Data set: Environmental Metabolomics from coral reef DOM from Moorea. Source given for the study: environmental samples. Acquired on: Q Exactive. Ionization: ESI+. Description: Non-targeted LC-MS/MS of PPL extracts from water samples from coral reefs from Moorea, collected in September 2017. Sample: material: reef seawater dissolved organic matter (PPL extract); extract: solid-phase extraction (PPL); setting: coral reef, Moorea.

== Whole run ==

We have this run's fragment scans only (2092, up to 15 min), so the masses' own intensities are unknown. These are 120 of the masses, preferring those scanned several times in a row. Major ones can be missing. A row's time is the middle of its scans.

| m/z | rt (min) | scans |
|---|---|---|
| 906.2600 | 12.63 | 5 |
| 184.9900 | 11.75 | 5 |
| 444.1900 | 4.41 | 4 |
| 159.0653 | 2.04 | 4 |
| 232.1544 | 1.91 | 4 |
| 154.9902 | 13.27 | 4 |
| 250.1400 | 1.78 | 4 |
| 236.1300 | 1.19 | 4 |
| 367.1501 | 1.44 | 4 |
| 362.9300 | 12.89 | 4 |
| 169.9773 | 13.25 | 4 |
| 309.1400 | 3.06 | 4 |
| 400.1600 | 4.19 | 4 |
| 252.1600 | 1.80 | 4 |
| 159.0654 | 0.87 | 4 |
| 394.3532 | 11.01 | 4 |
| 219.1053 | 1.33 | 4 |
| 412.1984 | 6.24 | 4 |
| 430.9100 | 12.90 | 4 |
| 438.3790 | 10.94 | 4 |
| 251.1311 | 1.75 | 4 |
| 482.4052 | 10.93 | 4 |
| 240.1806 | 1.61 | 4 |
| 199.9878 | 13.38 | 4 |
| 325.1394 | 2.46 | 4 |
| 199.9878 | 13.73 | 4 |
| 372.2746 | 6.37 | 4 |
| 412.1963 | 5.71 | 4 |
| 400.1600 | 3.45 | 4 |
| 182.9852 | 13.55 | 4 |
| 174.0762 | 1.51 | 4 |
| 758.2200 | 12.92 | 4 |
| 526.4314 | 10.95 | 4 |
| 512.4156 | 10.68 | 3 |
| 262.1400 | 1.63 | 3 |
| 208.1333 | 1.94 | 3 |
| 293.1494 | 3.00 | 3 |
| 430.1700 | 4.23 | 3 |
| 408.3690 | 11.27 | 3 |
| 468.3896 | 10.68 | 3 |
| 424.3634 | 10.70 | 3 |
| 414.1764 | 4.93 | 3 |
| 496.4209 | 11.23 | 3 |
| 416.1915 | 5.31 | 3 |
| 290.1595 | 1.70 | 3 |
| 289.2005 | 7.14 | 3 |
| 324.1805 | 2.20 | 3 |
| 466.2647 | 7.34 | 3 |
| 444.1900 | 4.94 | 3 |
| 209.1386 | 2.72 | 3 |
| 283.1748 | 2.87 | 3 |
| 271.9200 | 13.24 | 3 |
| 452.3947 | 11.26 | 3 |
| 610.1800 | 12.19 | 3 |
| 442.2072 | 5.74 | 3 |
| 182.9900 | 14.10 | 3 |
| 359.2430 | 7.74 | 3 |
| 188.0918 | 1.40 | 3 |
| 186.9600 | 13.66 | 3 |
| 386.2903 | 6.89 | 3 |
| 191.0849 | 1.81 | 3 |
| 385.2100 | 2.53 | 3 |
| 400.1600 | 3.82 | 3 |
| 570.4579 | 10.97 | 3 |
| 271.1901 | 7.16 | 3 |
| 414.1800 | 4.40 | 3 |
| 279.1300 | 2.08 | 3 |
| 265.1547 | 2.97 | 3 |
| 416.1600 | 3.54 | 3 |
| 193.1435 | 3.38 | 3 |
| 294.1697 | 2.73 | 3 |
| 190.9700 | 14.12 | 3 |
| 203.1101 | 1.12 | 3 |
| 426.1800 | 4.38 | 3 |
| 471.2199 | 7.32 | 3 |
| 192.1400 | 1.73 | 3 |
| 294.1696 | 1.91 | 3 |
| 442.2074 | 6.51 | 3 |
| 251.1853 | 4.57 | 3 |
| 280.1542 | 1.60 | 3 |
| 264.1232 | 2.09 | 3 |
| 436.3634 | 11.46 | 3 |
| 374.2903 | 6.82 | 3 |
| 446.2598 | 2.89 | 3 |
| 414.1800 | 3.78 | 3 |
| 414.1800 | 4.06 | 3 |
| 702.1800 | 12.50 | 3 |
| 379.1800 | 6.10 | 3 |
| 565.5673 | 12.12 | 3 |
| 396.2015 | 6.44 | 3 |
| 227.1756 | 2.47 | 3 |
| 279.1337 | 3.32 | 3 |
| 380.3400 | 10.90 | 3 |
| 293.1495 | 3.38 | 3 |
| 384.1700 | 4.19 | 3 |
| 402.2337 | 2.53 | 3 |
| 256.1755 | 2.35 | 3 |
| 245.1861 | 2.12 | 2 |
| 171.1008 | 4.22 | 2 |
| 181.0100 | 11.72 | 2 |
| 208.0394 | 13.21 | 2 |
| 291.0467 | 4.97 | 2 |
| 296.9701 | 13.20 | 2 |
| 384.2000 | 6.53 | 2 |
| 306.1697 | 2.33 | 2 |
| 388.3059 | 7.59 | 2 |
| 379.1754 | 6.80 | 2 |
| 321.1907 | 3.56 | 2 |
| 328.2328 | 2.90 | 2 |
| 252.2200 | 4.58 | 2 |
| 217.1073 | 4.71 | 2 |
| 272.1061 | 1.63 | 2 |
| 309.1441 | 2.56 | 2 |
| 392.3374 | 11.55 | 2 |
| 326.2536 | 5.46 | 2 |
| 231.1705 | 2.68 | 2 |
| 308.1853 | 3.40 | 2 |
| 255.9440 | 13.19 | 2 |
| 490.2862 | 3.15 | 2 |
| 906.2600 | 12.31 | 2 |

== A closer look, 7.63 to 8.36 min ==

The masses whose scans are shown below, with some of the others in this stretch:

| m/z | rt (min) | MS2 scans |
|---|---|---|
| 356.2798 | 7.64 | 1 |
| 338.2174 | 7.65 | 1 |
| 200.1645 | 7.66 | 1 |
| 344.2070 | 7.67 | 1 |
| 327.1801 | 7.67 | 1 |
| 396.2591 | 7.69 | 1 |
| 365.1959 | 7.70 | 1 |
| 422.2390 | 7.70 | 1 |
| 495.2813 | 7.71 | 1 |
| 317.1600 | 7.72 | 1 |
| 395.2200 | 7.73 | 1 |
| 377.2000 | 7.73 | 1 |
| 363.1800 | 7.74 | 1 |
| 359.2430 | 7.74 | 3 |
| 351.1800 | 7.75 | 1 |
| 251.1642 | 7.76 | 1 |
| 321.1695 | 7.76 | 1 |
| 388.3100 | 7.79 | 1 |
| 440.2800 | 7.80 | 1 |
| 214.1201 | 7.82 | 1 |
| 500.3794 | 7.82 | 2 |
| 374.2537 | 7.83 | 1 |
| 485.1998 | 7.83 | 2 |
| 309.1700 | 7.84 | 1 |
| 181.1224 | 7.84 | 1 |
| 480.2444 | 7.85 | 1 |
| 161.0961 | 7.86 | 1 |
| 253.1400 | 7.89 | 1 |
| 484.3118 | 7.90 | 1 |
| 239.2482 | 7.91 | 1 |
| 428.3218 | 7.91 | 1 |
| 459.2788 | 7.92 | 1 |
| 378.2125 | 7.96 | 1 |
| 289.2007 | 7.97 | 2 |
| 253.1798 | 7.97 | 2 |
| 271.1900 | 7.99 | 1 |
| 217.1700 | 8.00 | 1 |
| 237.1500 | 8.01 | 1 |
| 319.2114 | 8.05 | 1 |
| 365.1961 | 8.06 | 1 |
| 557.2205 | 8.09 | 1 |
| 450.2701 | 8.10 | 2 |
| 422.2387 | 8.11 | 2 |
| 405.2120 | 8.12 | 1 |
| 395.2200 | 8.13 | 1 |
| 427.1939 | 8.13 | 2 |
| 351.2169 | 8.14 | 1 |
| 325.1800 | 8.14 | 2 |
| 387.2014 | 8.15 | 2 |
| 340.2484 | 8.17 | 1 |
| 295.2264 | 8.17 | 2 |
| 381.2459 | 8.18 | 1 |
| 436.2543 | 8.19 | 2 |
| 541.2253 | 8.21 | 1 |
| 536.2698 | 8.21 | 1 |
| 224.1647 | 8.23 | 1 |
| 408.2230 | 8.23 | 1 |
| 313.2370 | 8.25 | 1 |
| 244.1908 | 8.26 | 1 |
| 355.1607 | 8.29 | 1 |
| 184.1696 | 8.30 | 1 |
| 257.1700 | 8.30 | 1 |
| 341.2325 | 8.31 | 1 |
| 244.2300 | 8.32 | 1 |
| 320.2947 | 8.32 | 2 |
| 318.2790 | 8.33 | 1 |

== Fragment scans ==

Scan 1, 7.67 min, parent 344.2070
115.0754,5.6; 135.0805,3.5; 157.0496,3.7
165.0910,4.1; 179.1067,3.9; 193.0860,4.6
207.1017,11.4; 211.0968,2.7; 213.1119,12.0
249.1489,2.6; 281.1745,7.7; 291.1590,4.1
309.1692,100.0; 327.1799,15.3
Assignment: Likely formula C17H26O6 ([M+NH4]+, ion C17H30NO6+).
Annotated peaks:
  115.0754 C6H11O2+
  165.0910 C10H13O2+
  213.1119 C11H17O4+
  281.1745 C16H25O4+
  291.1590 C17H23O4+
  309.1692 C17H25O5+
  327.1799 C17H27O6+

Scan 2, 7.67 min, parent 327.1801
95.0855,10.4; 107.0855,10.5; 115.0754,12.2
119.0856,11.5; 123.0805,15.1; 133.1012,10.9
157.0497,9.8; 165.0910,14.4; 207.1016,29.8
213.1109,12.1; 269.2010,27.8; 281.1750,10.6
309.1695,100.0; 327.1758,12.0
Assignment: Comes out with scan 1, and the two masses fit one molecule, C17H26O6, as [M+NH4]+ there and [M+H]+ here. So this ion is probably C17H27O6+.
Annotated peaks:
  95.0855 C7H11+
  107.0855 C8H11+
  115.0754 C6H11O2+
  119.0856 C9H11+
  123.0805 C8H11O+
  133.1012 C10H13+
  157.0497 C7H9O4+
  165.0910 C10H13O2+
  207.1016 C12H15O3+
  281.1750 C16H25O4+
  309.1695 C17H25O5+

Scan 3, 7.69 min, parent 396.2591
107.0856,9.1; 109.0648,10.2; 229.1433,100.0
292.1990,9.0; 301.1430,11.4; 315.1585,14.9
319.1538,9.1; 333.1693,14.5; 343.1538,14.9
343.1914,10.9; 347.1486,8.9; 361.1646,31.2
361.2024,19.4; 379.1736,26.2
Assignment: Ion formula C18H38NO8+; adduct and structure open. Some main peaks are unassigned, so the spectrum may be mixed.

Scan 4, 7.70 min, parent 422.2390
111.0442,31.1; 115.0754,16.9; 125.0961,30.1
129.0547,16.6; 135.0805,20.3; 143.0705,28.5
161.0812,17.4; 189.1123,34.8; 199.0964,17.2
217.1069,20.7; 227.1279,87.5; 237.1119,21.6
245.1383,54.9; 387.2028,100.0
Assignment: Ion formula C19H36NO9+; adduct and structure open.
Annotated peaks:
  111.0442 C6H7O2+
  115.0754 C6H11O2+
  125.0961 C8H13O+
  129.0547 C6H9O3+
  135.0805 C9H11O+
  143.0705 C7H11O3+
  161.0812 C7H13O4+
  189.1123 C9H17O4+
  199.0964 C10H15O4+
  217.1069 C10H17O5+
  227.1279 C12H19O4+
  245.1383 C12H21O5+

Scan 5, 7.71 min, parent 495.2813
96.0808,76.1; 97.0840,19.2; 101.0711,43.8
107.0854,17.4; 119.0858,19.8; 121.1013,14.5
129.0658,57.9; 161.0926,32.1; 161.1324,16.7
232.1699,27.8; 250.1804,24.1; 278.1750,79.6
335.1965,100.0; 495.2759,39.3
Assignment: By mass alone: 161.1324 C12H17+, 129.0658 C5H9N2O2+, 121.1013 C9H13+, 119.0858 C9H11+, 107.0854 C8H11+, 101.0711 C4H9N2O+, 96.0808 C6H10N+. Candidate ion formulas, none certain: C24H39N4O7+ 0.26. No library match.

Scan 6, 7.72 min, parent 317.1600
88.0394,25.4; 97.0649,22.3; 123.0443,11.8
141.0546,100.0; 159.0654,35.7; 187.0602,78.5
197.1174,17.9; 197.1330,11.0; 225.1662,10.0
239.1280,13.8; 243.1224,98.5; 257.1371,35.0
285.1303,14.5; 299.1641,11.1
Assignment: Likely formula C15H24O7 ([M+H]+, ion C15H25O7+).
Annotated peaks:
  97.0649 C6H9O+
  123.0443 C7H7O2+
  141.0546 C7H9O3+
  159.0654 C7H11O4+
  187.0602 C8H11O5+
  197.1174 C11H17O3+
  239.1280 C13H19O4+
  243.1224 C12H19O5+

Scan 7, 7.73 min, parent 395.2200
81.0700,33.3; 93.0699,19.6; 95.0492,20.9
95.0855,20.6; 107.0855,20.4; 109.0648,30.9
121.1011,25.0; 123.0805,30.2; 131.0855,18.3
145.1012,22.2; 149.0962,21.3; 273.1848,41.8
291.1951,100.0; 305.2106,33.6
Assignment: By mass alone: 149.0962 C10H13O+, 145.1012 C11H13+, 131.0855 C10H11+, 123.0805 C8H11O+, 121.1011 C9H13+, 109.0648 C7H9O+, 107.0855 C8H11+, 95.0855 C7H11+, 95.0492 C6H7O+, 93.0699 C7H9+, 81.0700 C6H9+. No formula scored well. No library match.

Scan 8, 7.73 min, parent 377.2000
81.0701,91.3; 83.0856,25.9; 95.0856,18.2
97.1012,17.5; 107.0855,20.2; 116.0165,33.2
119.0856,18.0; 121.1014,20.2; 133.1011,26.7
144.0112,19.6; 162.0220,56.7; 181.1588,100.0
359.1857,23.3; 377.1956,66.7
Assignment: By mass alone: 133.1011 C10H13+, 121.1014 C9H13+, 119.0856 C9H11+, 107.0855 C8H11+, 97.1012 C7H13+, 95.0856 C7H11+, 83.0856 C6H11+, 81.0701 C6H9+. No formula scored well. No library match.

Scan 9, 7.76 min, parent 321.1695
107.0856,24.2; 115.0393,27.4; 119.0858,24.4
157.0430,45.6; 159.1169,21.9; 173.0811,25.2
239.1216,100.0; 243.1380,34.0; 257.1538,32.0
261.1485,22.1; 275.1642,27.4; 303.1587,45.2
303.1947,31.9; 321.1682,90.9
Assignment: Best ion formula, uncertain: C18H25O5+.
Annotated peaks:
  107.0856 C8H11+
  115.0393 C5H7O3+
  119.0858 C9H11+
  159.1169 C12H15+
  173.0811 C8H13O4+
  243.1380 C16H19O2+
  257.1538 C17H21O2+
  261.1485 C16H21O3+
  275.1642 C17H23O3+
  303.1587 C18H23O4+
  321.1682 C18H25O5+ (precursor)

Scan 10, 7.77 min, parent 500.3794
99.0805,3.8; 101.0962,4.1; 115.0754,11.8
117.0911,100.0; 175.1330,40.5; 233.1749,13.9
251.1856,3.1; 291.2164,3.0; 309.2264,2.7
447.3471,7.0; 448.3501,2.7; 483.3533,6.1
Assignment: Likely PPG (8), CC(O)COC(C)COC(C)COC(C)COC(C)COC(C)COC(C)COC(C)CO (C24H50O9, [M+NH4]+). Likely class: Organooxygen compounds.
Possible structures for C24H50O9 [M+NH4]+ (probability):
  0.77 PPG (8), CC(O)COC(C)COC(C)COC(C)COC(C)COC(C)COC(C)COC(C)CO
  0.05 OCCCOCCCOCCCOCCCOCCCOCCCOCCCOCCCO
  0.04 CC(O)COC(C)COC(C)COC(C)COCC(C)OCC(C)OCC(C)OCC(C)O
  0.14 none of these
Annotated peaks:
  101.0962 C6H13O+
  115.0754 C6H11O2+
  117.0911 C6H13O2+
  175.1330 C9H19O3+
  233.1749 C12H25O4+
  483.3533 C24H51O9+

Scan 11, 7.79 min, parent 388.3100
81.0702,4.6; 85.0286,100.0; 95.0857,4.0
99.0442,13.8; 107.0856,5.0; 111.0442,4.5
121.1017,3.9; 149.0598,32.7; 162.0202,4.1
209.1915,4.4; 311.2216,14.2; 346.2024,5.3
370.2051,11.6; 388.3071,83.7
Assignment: By mass alone: 107.0856 C8H11+, 99.0442 C5H7O2+, 85.0286 C4H5O2+. No formula scored well. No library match.

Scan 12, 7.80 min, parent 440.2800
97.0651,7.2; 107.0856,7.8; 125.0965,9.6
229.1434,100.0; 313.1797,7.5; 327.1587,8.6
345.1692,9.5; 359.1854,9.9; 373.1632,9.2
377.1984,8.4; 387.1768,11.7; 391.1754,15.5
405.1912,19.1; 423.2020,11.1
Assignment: By mass alone: 125.0965 C8H13O+, 107.0856 C8H11+, 97.0651 C6H9O+. Candidate ion formulas, none certain: C27H38NO4+ 0.34. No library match.

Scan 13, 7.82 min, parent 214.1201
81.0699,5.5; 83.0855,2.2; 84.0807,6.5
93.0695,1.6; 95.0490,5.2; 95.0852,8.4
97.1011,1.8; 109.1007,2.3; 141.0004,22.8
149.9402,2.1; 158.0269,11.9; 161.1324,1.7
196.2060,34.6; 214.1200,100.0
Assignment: Best ion formula, uncertain: C12H17NNaO+. Another ion of the same compound would help confirm this.

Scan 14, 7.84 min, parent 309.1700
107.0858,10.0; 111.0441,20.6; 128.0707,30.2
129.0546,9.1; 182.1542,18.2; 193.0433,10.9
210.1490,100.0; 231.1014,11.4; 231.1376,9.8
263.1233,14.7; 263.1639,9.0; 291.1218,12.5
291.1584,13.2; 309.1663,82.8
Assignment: Neutral losses: H2O to 291.1584. By mass alone: 129.0546 C6H9O3+, 128.0707 C6H10NO2+, 111.0441 C6H7O2+, 107.0858 C8H11+. No formula scored well. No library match.

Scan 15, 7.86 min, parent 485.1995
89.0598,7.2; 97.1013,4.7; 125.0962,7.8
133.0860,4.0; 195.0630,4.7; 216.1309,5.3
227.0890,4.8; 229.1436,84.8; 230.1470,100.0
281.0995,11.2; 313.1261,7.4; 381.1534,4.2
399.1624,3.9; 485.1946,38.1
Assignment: Likely formula C21H34O11 ([M+Na]+, ion C21H34NaO11+).

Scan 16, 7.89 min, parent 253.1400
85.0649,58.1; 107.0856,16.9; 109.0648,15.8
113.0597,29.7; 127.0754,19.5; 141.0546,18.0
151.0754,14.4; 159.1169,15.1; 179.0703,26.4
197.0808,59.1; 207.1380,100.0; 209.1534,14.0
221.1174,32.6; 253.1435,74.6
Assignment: By mass alone: 127.0754 C7H11O2+, 113.0597 C6H9O2+, 85.0649 C5H9O+. No formula scored well. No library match.

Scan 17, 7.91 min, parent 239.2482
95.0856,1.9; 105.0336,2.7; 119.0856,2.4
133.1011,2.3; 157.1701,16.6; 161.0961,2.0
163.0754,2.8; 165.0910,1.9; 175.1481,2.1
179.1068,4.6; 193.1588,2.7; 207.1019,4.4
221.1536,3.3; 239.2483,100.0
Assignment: Best ion formula, uncertain: C15H31N2+. Another ion of the same compound would help confirm this.

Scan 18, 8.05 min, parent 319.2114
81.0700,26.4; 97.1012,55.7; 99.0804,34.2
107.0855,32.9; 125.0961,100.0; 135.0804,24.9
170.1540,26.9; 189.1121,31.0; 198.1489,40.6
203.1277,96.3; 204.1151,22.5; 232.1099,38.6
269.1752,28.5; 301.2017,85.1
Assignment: Likely formula C16H30O6 ([M+H]+, ion C16H31O6+).
Annotated peaks:
  81.0700 C6H9+
  97.1012 C7H13+
  99.0804 C6H11O+
  107.0855 C8H11+
  125.0961 C8H13O+
  135.0804 C9H11O+
  189.1121 C9H17O4+
  203.1277 C10H19O4+
  204.1151 C13H16O2+•
  269.1752 C15H25O4+
  301.2017 C16H29O5+

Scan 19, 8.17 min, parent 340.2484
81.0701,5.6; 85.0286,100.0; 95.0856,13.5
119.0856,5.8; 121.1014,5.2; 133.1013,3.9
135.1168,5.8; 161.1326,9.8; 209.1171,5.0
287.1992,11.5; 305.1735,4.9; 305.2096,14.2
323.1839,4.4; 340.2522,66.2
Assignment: Candidate ion formulas, none certain: C19H34NO4+ 0.86. If C19H34NO4+: assigned product ions: 209.1171 C12H17O3+, 161.1326 C12H17+, 135.1168 C10H15+, 121.1014 C9H13+, 119.0856 C9H11+, 95.0856 C7H11+, 85.0286 C4H5O2+, 81.0701 C6H9+. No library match.

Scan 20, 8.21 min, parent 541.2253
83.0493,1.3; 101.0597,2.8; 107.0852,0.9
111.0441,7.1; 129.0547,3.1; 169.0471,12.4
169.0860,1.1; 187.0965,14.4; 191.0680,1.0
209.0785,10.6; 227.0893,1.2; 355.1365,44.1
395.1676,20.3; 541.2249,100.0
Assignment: Likely formula C24H38O12 ([M+Na]+, ion C24H38NaO12+).
Annotated peaks:
  101.0597 C5H9O2+
  111.0441 C6H7O2+
  129.0547 C6H9O3+
  169.0471 C6H10NaO4+
  187.0965 C9H15O4+
  209.0785 C9H14NaO4+
  355.1365 C15H24NaO8+
  395.1676 C18H28NaO8+
  541.2249 C24H38NaO12+ (precursor)

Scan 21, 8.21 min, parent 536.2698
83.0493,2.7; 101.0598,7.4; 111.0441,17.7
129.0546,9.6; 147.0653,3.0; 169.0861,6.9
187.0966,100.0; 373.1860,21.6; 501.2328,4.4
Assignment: Elutes with scan 20, and together they fit one molecule, C24H38O12, as [M+Na]+ there and [M+NH4]+ here. The ion is then C24H42NO12+.
Annotated peaks:
  101.0598 C5H9O2+
  111.0441 C6H7O2+
  129.0546 C6H9O3+
  169.0861 C9H13O3+
  187.0966 C9H15O4+
  373.1860 C18H29O8+
  501.2328 C24H37O11+

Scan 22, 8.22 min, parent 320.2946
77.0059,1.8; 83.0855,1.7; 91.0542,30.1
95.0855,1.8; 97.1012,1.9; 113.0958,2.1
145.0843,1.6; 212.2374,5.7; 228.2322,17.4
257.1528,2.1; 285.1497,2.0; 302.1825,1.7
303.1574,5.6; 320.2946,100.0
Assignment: Ion formula C21H38NO+; adduct and structure open.
Possible structures for C21H38NO [M]+ (probability):
  0.18 benzyl-(2-hydroxydodecyl)-dimethylazanium, CCCCCCCCCCC(O)C[N+](C)(C)Cc1ccccc1
  0.12 benzyl-(12-hydroxydodecyl)-dimethylazanium, C[N+](C)(CCCCCCCCCCCCO)Cc1ccccc1
  0.05 benzyl-(11-hydroxydodecyl)-dimethylazanium, CC(O)CCCCCCCCCC[N+](C)(C)Cc1ccccc1
  0.65 none of these
Annotated peaks:
  83.0855 C6H11+
  91.0542 C7H7+
  95.0855 C7H11+
  97.1012 C7H13+
  113.0958 C7H13O+
  212.2374 C14H30N+
  228.2322 C14H30NO+
  320.2946 C21H38NO+ (precursor)

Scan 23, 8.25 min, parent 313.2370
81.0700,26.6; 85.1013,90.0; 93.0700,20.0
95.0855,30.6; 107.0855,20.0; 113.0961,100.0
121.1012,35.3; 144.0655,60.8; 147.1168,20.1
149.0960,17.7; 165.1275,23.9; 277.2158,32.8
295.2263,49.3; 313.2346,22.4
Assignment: Ion formula C18H33O4+; adduct and structure open.
Annotated peaks:
  81.0700 C6H9+
  85.1013 C6H13+
  93.0700 C7H9+
  95.0855 C7H11+
  107.0855 C8H11+
  113.0961 C7H13O+
  121.1012 C9H13+
  147.1168 C11H15+
  149.0960 C10H13O+
  165.1275 C11H17O+
  277.2158 C18H29O2+
  295.2263 C18H31O3+
  313.2346 C18H33O4+ (precursor)

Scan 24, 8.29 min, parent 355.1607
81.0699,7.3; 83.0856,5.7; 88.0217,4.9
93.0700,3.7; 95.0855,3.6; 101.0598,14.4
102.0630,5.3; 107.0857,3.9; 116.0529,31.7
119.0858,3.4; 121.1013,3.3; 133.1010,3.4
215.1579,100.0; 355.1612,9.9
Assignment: By mass alone: 101.0598 C5H9O2+, 83.0856 C6H11+, 81.0699 C6H9+. Candidate ion formulas, none certain: C18H28ClN2OS+ 0.08. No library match.

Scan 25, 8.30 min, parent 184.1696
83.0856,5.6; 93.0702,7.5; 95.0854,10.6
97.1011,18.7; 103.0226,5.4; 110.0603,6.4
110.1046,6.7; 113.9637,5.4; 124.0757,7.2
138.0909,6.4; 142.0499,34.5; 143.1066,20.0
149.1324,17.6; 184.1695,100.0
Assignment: Likely formula C11H21NO ([M+H]+, ion C11H22NO+).

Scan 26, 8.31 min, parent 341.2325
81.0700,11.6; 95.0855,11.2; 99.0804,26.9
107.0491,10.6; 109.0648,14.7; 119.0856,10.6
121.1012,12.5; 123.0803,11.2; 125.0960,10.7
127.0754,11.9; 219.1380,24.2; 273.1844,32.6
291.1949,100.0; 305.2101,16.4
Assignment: Likely formula C19H32O5 ([M+H]+, ion C19H33O5+).
Annotated peaks:
  81.0700 C6H9+
  95.0855 C7H11+
  99.0804 C6H11O+
  107.0491 C7H7O+
  109.0648 C7H9O+
  119.0856 C9H11+
  121.1012 C9H13+
  123.0803 C8H11O+
  125.0960 C8H13O+
  127.0754 C7H11O2+
  273.1844 C18H25O2+
  291.1949 C18H27O3+

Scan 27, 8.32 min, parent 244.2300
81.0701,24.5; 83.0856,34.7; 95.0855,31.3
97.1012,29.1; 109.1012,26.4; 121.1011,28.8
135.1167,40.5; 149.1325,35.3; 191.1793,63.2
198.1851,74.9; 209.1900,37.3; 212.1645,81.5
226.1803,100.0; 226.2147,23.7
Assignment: No formula scored well. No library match.

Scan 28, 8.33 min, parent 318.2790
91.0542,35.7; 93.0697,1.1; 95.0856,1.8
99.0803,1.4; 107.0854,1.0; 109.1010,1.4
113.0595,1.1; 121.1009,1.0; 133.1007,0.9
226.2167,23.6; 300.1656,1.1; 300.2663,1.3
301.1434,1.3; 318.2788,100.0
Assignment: Ion formula C21H36NO+; adduct and structure open. Likely class: Benzene and substituted derivatives.
Annotated peaks:
  91.0542 C7H7+
  95.0856 C7H11+
  99.0803 C6H11O+
  226.2167 C14H28NO+
  318.2788 C21H36NO+ (precursor)

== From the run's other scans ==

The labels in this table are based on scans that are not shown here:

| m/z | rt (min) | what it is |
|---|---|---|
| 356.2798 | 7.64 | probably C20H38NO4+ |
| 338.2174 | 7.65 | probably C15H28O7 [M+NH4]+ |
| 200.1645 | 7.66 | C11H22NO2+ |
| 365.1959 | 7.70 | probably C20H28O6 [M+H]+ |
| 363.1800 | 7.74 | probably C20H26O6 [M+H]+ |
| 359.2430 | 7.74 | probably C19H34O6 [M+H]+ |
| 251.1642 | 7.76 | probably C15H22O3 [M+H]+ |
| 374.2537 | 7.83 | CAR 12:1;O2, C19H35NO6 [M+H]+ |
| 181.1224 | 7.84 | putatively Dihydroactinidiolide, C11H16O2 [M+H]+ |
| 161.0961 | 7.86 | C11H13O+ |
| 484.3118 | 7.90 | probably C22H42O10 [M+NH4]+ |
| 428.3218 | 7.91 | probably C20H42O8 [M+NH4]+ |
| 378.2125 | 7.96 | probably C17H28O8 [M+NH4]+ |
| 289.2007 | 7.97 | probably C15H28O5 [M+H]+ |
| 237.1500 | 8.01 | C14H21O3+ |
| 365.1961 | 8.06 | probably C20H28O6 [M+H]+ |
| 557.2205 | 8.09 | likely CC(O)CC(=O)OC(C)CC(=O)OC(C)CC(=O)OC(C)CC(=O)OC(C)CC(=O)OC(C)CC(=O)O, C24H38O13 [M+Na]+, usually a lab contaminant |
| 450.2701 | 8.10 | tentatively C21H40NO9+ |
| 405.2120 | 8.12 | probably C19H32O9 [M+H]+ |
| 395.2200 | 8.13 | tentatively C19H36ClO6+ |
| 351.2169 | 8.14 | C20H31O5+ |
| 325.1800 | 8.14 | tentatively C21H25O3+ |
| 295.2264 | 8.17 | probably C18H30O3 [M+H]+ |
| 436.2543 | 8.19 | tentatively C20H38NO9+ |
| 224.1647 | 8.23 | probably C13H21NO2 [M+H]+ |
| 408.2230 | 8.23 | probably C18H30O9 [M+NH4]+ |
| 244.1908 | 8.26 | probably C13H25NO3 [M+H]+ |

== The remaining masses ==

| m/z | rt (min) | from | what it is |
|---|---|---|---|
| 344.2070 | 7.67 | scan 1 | probably C17H26O6 [M+NH4]+ |
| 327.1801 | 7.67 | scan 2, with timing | probably [M+H]+ of the molecule that gives 344.2070 (C17H26O6) |
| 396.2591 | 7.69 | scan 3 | probably C18H38NO8+ (the spectrum may be mixed) |
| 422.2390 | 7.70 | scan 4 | C19H36NO9+ |
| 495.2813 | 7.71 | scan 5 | unassigned |
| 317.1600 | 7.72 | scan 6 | probably C15H24O7 [M+H]+ |
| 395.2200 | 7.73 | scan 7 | unassigned |
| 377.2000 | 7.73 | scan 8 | unassigned |
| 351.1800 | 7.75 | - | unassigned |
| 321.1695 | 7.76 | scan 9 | tentatively C18H25O5+ |
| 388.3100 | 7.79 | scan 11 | unassigned |
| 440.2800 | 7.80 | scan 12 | unassigned |
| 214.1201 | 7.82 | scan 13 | tentatively C12H17NNaO+ |
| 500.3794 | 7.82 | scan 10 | likely PPG (8), C24H50O9 [M+NH4]+, usually a lab contaminant |
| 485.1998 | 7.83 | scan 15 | probably C21H34O11 [M+Na]+ |
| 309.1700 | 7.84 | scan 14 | unassigned |
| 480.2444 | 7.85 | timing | probably [M+NH4]+ of the molecule that gives 485.1998 (C21H34O11) |
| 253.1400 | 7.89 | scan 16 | unassigned |
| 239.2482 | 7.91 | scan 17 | tentatively C15H31N2+ |
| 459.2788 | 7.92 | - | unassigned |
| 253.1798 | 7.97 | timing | probably [M+H-2H2O]+ of the molecule that gives 289.2007 (C15H28O5) |
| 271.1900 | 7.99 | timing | probably [M+H-H2O]+ of the molecule that gives 289.2007 (C15H28O5) |
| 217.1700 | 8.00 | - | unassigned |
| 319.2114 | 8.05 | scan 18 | probably C16H30O6 [M+H]+ |
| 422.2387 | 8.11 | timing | probably [M+NH4]+ of the molecule that gives 405.2120 (C19H32O9) |
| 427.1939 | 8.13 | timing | probably [M+Na]+ of the molecule that gives 405.2120 (C19H32O9) |
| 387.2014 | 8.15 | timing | probably [M+H-H2O]+ of the molecule that gives 405.2120 (C19H32O9) |
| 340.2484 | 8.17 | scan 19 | unassigned |
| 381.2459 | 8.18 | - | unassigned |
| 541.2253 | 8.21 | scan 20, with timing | probably [M+Na]+ of the molecule that gives 536.2698 (C24H38O12) |
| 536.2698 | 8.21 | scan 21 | probably C24H38O12 [M+NH4]+ |
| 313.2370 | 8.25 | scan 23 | C18H33O4+ |
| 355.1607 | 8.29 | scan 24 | unassigned |
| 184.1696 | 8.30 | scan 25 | probably C11H21NO [M+H]+ |
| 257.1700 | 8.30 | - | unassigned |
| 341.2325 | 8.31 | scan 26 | probably C19H32O5 [M+H]+ |
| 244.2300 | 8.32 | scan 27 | unassigned |
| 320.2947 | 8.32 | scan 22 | C21H38NO+ |
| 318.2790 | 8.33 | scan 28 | C21H36NO+ |

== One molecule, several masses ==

- At 7.67 min, 2 masses probably come from one molecule, C17H26O6: 344.2070 [M+NH4]+ and 327.1801 [M+H]+.
- At 7.83 min, 2 masses probably come from one molecule, C21H34O11: 485.1998 [M+Na]+ and 480.2444 [M+NH4]+.
- At 7.97 min, 3 masses probably come from one molecule, C15H28O5: 289.2007 [M+H]+, 271.1900 [M+H-H2O]+ and 253.1798 [M+H-2H2O]+.
- At 8.12 min, 4 masses probably come from one molecule, C19H32O9: 405.2120 [M+H]+, 427.1939 [M+Na]+, 422.2387 [M+NH4]+ and 387.2014 [M+H-H2O]+.
- At 8.21 min, 2 masses probably come from one molecule, C24H38O12: 536.2698 [M+NH4]+ and 541.2253 [M+Na]+.